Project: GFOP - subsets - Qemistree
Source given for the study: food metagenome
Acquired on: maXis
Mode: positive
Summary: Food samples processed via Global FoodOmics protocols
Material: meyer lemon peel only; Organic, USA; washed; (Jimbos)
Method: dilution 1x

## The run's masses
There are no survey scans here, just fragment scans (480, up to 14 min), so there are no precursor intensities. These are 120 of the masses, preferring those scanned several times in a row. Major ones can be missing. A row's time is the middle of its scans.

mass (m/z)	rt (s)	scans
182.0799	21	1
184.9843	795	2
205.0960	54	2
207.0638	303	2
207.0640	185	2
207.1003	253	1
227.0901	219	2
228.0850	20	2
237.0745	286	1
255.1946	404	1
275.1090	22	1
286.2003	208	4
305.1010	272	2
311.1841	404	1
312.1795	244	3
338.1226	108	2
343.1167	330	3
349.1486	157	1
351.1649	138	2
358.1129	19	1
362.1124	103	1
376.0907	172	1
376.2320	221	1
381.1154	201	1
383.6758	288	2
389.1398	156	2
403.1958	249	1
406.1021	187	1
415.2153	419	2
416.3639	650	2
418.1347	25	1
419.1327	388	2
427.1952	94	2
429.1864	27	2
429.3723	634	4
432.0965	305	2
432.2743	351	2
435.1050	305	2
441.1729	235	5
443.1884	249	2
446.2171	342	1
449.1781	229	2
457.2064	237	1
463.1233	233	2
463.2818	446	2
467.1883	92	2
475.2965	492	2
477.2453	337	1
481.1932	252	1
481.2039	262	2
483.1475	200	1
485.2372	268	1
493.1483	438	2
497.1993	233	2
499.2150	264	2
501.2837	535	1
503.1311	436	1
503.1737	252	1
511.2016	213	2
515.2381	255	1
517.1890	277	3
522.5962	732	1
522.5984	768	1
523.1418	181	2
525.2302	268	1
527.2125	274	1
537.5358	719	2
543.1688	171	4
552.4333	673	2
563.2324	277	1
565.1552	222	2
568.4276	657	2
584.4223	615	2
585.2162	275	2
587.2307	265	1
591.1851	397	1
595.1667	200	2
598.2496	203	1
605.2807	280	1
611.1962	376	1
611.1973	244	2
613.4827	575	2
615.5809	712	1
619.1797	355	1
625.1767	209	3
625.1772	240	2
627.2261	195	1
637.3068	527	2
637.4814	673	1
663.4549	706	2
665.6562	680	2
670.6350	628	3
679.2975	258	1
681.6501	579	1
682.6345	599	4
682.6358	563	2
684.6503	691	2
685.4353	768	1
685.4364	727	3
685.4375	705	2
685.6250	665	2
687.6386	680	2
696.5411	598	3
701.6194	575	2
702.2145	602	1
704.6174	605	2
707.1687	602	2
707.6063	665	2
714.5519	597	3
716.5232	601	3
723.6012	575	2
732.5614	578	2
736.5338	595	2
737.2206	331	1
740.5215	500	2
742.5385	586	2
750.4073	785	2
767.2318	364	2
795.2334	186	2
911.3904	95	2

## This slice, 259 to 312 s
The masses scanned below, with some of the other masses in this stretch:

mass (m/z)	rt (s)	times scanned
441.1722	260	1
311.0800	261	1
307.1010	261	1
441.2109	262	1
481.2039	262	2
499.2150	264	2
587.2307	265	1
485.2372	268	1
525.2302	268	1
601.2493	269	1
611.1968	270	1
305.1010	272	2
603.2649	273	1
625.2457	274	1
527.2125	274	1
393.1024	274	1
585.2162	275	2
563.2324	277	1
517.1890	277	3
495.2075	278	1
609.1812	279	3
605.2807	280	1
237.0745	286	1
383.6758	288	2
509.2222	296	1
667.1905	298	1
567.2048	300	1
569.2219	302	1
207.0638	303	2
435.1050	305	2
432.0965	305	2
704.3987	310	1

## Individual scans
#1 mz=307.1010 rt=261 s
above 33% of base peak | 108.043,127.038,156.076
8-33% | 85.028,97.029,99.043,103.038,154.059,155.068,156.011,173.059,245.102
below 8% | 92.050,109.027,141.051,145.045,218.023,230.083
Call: Neutral losses: C6H12O6 to 127.038. Low-mass fragments fit 85.028 C4H5O2+.

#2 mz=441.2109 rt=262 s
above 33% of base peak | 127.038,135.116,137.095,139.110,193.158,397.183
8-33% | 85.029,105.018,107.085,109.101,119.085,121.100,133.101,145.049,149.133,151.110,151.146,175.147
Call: Assigned ions: 397.183 C20H29O8+, 193.158 C13H21O+, 127.038 C6H7O3+. Likely formula C22H32O9 ([M+H]+, ion C22H33O9+). Confidence 0.80.

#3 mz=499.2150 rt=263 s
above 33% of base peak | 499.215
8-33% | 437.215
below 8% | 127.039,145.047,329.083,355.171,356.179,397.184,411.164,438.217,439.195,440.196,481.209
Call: Peaks explained: 437.215 C21H34NaO8+, 127.039 C6H7O3+. Likely formula C22H36O11 ([M+Na]+, ion C22H36NaO11+). Confidence 0.98. Class: Saccharolipids.
Structure candidates for C22H36O11 [M+Na]+, most likely first: CC(O)(CC(=O)O)CC(=O)OCC1OC(OC2CC3C(O)CC2(C)C3(C)C)C(O)C(O)C1O (21%); none of these (79%)

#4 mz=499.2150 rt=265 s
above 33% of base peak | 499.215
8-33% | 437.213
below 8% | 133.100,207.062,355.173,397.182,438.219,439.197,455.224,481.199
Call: Fragments: 481.199 C22H34NaO10+, 455.224 C21H36NaO9+, 439.197 C22H31O9+, 437.213 C21H34NaO8+. Likely formula C22H36O11 ([M+Na]+, ion C22H36NaO11+). Confidence 0.96. Class: Saccharolipids.
Structure candidates for C22H36O11 [M+Na]+, most likely first: CC(O)(CC(=O)O)CC(=O)OCC1OC(OC2CC3C(O)CC2(C)C3(C)C)C(O)C(O)C1O (21%); none of these (79%)

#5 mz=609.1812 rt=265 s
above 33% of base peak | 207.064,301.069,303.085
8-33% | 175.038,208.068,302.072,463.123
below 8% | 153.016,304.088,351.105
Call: Peaks explained: 303.085 C16H15O6+, 301.069 C16H13O6+, 207.064 C11H11O4+, 175.038 C10H7O3+. Composition C28H33O15+; not identified further. Confidence 0.97.

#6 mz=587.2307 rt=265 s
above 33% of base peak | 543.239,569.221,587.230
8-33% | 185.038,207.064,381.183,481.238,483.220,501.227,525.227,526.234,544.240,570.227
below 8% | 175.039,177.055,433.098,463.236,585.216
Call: Neutral losses: H2O to 569.221, CO2 to 543.239, C3H2O3 to 501.227.

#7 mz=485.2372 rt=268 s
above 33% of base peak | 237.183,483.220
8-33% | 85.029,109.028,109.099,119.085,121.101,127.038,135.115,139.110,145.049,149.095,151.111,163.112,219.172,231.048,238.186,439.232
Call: Likely formula C24H36O10 ([M+H]+, ion C24H37O10+). Confidence 0.93. Class: Prenol lipids.

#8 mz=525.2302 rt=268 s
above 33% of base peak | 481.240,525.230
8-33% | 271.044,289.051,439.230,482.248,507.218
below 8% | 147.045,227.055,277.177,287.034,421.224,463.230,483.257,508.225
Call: Assigned product ions: 507.218 C24H36NaO10+, 481.240 C23H38NaO9+. Likely formula C24H38O11 ([M+Na]+, ion C24H38NaO11+). Confidence 0.97. Class: Prenol lipids.

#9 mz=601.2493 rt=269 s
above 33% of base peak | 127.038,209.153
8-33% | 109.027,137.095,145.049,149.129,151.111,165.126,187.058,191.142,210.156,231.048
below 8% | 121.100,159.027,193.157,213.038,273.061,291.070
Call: Likely formula C28H40O14 ([M+H]+, ion C28H41O14+). Confidence 0.94.
Structure candidates for C28H40O14 [M+H]+, most likely first: CC1=CC(=O)CC(C)(C)C1C=CC(C)OC1OC(COC(=O)CC(=O)O)C(O)C(OC(=O)CC(C)(O)CC(=O)O)C1O (in silico) (11%); none of these (89%)

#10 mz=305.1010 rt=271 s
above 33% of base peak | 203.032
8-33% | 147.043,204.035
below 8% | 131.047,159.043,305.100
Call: Fragment formulas: 203.032 C11H7O4+, 159.043 C10H7O2+, 147.043 C9H7O2+, 131.047 C9H7O+. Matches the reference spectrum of Oxypeucedanin. Formula C16H16O6, ion [M+H]+, structure CC(C)(O)C(O)COc1c2ccoc2cc2oc(=O)ccc12. Stereochemistry is not determined. (Coumarins and derivatives)

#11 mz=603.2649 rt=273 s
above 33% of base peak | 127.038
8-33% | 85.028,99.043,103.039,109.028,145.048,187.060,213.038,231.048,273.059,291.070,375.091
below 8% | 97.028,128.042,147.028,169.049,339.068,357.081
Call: Fragments: 231.048 C9H11O7+, 127.038 C6H7O3+. Likely formula C28H42O14 ([M+H]+, ion C28H43O14+). Confidence 0.87.

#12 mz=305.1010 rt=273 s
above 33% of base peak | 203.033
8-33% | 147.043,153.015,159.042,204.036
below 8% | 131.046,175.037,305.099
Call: Assigned ions: 203.033 C11H7O4+, 159.042 C10H7O2+, 147.043 C9H7O2+. Level 2: Oxypeucedanin | C16H16O6 | [M+H]+ | CC(C)(O)C(O)COc1c2ccoc2cc2oc(=O)ccc12

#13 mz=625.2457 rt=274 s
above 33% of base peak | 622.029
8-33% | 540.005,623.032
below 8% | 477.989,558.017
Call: Elutes with scan 11, and the two masses fit one molecule, C28H42O14, as [M+H]+ there and [M+Na]+ here. So this ion is probably C28H42NaO14+.

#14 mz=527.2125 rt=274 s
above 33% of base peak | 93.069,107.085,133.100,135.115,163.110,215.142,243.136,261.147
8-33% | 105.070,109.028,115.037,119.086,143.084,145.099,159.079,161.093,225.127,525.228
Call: Fragments: 261.147 C16H21O3+, 243.136 C16H19O2+, 135.115 C10H15+, 107.085 C8H11+. Tentative composition C25H35O12+. Confidence 0.70.

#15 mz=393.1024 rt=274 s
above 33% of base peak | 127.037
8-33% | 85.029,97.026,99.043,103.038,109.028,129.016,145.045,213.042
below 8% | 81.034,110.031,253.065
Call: Assigned product ions: 127.037 C6H7O3+, 109.028 C6H5O2+. Composition C15H21O12+; not identified further. Confidence 0.98.

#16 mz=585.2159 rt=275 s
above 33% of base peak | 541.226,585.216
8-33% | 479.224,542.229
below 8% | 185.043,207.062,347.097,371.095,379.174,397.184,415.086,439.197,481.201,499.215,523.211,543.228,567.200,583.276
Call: Fragments: 541.226 C24H38NaO12+, 479.224 C23H36NaO9+, 347.097 C14H19O10+. Likely formula C25H38O14 ([M+Na]+, ion C25H38NaO14+). Confidence 0.97.

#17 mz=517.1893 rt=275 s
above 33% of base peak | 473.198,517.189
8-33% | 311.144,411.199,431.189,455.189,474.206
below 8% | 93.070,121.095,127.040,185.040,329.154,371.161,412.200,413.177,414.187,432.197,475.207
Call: Fragments: 473.198 C20H34NaO11+, 455.189 C20H32NaO10+, 411.199 C19H32NaO8+, 371.161 C16H28NaO8+, 185.040 C6H10NaO5+, 127.040 C6H7O3+. Likely formula C21H34O13 ([M+Na]+, ion C21H34NaO13+). Confidence 0.97.

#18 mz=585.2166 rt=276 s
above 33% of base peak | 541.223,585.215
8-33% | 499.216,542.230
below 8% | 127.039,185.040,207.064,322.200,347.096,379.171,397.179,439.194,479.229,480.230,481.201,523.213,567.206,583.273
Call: Peaks explained: 541.223 C24H38NaO12+, 207.064 C11H11O4+, 185.040 C6H10NaO5+. Likely formula C25H38O14 ([M+Na]+, ion C25H38NaO14+). Confidence 0.97.

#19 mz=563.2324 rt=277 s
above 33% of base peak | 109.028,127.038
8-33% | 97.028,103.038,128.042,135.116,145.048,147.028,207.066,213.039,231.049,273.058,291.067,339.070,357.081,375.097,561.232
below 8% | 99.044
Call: Comes out with scan 16, and together they fit one molecule, C25H38O14, as [M+Na]+ there and [M+H]+ here. The ion is then C25H39O14+.

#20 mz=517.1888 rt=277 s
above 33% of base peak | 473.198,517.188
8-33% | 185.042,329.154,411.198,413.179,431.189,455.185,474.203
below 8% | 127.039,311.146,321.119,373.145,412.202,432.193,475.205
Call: Assigned ions: 473.198 C20H34NaO11+, 411.198 C19H32NaO8+. Likely formula C21H34O13 ([M+Na]+, ion C21H34NaO13+). Confidence 0.97.

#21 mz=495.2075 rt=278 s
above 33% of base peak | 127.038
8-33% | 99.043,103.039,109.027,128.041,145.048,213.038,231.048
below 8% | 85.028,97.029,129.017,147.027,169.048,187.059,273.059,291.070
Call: Elutes with scan 17, and together they fit one molecule, C21H34O13, as [M+Na]+ there and [M+H]+ here. So this ion is probably C21H35O13+.

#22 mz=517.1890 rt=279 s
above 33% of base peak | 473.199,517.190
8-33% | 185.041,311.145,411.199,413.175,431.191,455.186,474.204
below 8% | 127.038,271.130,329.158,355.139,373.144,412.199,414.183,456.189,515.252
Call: Likely formula C21H34O13 ([M+Na]+, ion C21H34NaO13+). Confidence 0.97.

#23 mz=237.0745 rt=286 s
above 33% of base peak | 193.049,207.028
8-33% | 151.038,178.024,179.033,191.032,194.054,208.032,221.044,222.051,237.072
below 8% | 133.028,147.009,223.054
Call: Assigned ions: 207.028 C10H7O5+, 193.049 C10H9O4+, 191.032 C10H7O4+. Likely formula C12H12O5 ([M+H]+, ion C12H13O5+). Confidence 1.00. Class: Coumarins and derivatives.
Structure candidates for C12H12O5 [M+H]+, most likely first: 5,7,8-Trimethoxycoumarin, COc1cc(OC)c2ccc(=O)oc2c1OC (26%); 5,6,7-Trimethoxycoumarin, COc1cc2oc(=O)ccc2c(OC)c1OC (14%); 5,6,7-trimethoxyisochromen-1-one, COc1cc2c(=O)occc2c(OC)c1OC (3%); none of these (57%)

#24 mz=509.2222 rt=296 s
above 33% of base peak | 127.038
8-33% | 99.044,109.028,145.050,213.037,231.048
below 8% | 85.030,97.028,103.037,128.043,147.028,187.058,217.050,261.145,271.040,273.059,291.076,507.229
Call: Assigned ions: 231.048 C9H11O7+, 213.037 C9H9O6+, 145.050 C6H9O4+, 127.038 C6H7O3+, 109.028 C6H5O2+, 99.044 C5H7O2+. Likely formula C22H36O13 ([M+H]+, ion C22H37O13+). Confidence 0.84.

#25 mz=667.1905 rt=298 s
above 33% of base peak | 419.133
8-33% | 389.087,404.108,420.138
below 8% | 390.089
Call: Likely formula C30H34O17 ([M+H]+, ion C30H35O17+). Confidence 0.98. Class: Flavonoids.

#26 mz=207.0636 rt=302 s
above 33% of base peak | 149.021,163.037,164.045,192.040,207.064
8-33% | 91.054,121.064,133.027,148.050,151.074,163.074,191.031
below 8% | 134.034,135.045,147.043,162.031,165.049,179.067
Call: Assigned ions: 163.037 C9H7O3+, 149.021 C8H5O3+, 121.064 C8H9O+. Citropten, C11H10O4, [M+H]+, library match (level 2). SMILES COc1cc(OC)c2ccc(=O)oc2c1. (Coumarins and derivatives)

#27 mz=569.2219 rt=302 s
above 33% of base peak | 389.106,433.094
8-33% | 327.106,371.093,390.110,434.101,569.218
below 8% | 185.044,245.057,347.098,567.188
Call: Fragment formulas: 347.098 C14H19O10+, 185.044 C8H9O5+. Likely formula C25H38O13 ([M+Na]+, ion C25H38NaO13+). Confidence 0.96.

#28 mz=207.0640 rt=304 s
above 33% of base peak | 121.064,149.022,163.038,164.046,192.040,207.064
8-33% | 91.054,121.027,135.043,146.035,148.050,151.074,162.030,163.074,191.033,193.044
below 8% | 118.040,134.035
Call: Assigned product ions: 163.038 C9H7O3+, 149.022 C8H5O3+. C11H10O4, seen as [M+H]+. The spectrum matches Citropten, COc1cc(OC)c2ccc(=O)oc2c1 (MSI level 2). Class: Phenylpropanoids and polyketides / Coumarins and derivatives.

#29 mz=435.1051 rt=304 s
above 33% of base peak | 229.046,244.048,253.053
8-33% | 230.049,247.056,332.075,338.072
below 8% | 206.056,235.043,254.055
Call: Elutes with scan 26, and together they fit one molecule, C11H10O4, as [M+H]+ there and [2M+Na]+ here. The ion is then C22H20NaO8+.

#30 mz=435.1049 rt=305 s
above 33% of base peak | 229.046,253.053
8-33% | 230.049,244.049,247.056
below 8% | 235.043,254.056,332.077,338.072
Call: Comes out with scan 26, and together they fit one molecule, C11H10O4, as [M+H]+ there and [2M+Na]+ here. That would make the ion C22H20NaO8+.

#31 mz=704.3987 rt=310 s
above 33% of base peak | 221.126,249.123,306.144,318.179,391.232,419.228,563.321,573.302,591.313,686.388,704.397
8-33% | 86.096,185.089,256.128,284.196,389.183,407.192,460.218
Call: Fragments: 686.388 C34H52N7O8+, 221.126 C12H17N2O2+. Likely formula C34H53N7O9 ([M+H]+, ion C34H54N7O9+). Confidence 0.99. Class: Carboxylic acids and derivatives.

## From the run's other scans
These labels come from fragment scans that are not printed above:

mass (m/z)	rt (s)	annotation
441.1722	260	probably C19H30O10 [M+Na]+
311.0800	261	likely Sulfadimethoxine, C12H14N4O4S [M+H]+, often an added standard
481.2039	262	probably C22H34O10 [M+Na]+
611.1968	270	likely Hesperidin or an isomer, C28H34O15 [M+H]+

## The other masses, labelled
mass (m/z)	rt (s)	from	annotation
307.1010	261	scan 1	unassigned
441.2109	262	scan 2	probably C22H32O9 [M+H]+
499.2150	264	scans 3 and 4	probably C22H36O11 [M+Na]+
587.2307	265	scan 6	unassigned
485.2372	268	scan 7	probably C24H36O10 [M+H]+
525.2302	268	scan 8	probably C24H38O11 [M+Na]+
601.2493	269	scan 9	probably C28H40O14 [M+H]+
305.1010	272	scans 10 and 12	putatively Oxypeucedanin, C16H16O6 [M+H]+
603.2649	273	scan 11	probably C28H42O14 [M+H]+
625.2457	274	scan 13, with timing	probably [M+Na]+ of the molecule that gives 603.2649 (C28H42O14)
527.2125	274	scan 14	tentatively C25H35O12+
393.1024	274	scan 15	C15H21O12+
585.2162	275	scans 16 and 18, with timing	probably [M+Na]+ of the molecule that gives 563.2324 (C25H38O14)
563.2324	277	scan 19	probably C25H38O14 [M+H]+
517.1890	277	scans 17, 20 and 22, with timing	probably [M+Na]+ of the molecule that gives 495.2075 (C21H34O13)
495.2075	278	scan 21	probably C21H34O13 [M+H]+
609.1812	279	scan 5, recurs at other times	C28H33O15+ (perhaps background, or a peak's tail)
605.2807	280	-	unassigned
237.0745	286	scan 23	probably C12H12O5 [M+H]+
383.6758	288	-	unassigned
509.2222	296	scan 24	probably C22H36O13 [M+H]+
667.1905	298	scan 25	probably C30H34O17 [M+H]+
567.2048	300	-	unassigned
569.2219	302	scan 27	probably C25H38O13 [M+Na]+
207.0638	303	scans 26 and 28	putatively Citropten, C11H10O4 [M+H]+
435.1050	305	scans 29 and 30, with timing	probably [2M+Na]+ of the molecule that gives 207.0638 (putatively Citropten)
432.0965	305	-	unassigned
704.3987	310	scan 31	probably C34H53N7O9 [M+H]+

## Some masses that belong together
- At 273 s, 2 masses probably come from one molecule, C28H42O14: 603.2649 [M+H]+ and 625.2457 [M+Na]+.
- At 277 s, 2 masses probably come from one molecule, C25H38O14: 563.2324 [M+H]+ and 585.2162 [M+Na]+.
- At 278 s, 2 masses probably come from one molecule, C21H34O13: 495.2075 [M+H]+ and 517.1890 [M+Na]+.
- At 303 s, 2 masses probably come from one molecule, putatively Citropten (C11H10O4): 207.0638 [M+H]+ and 435.1050 [2M+Na]+.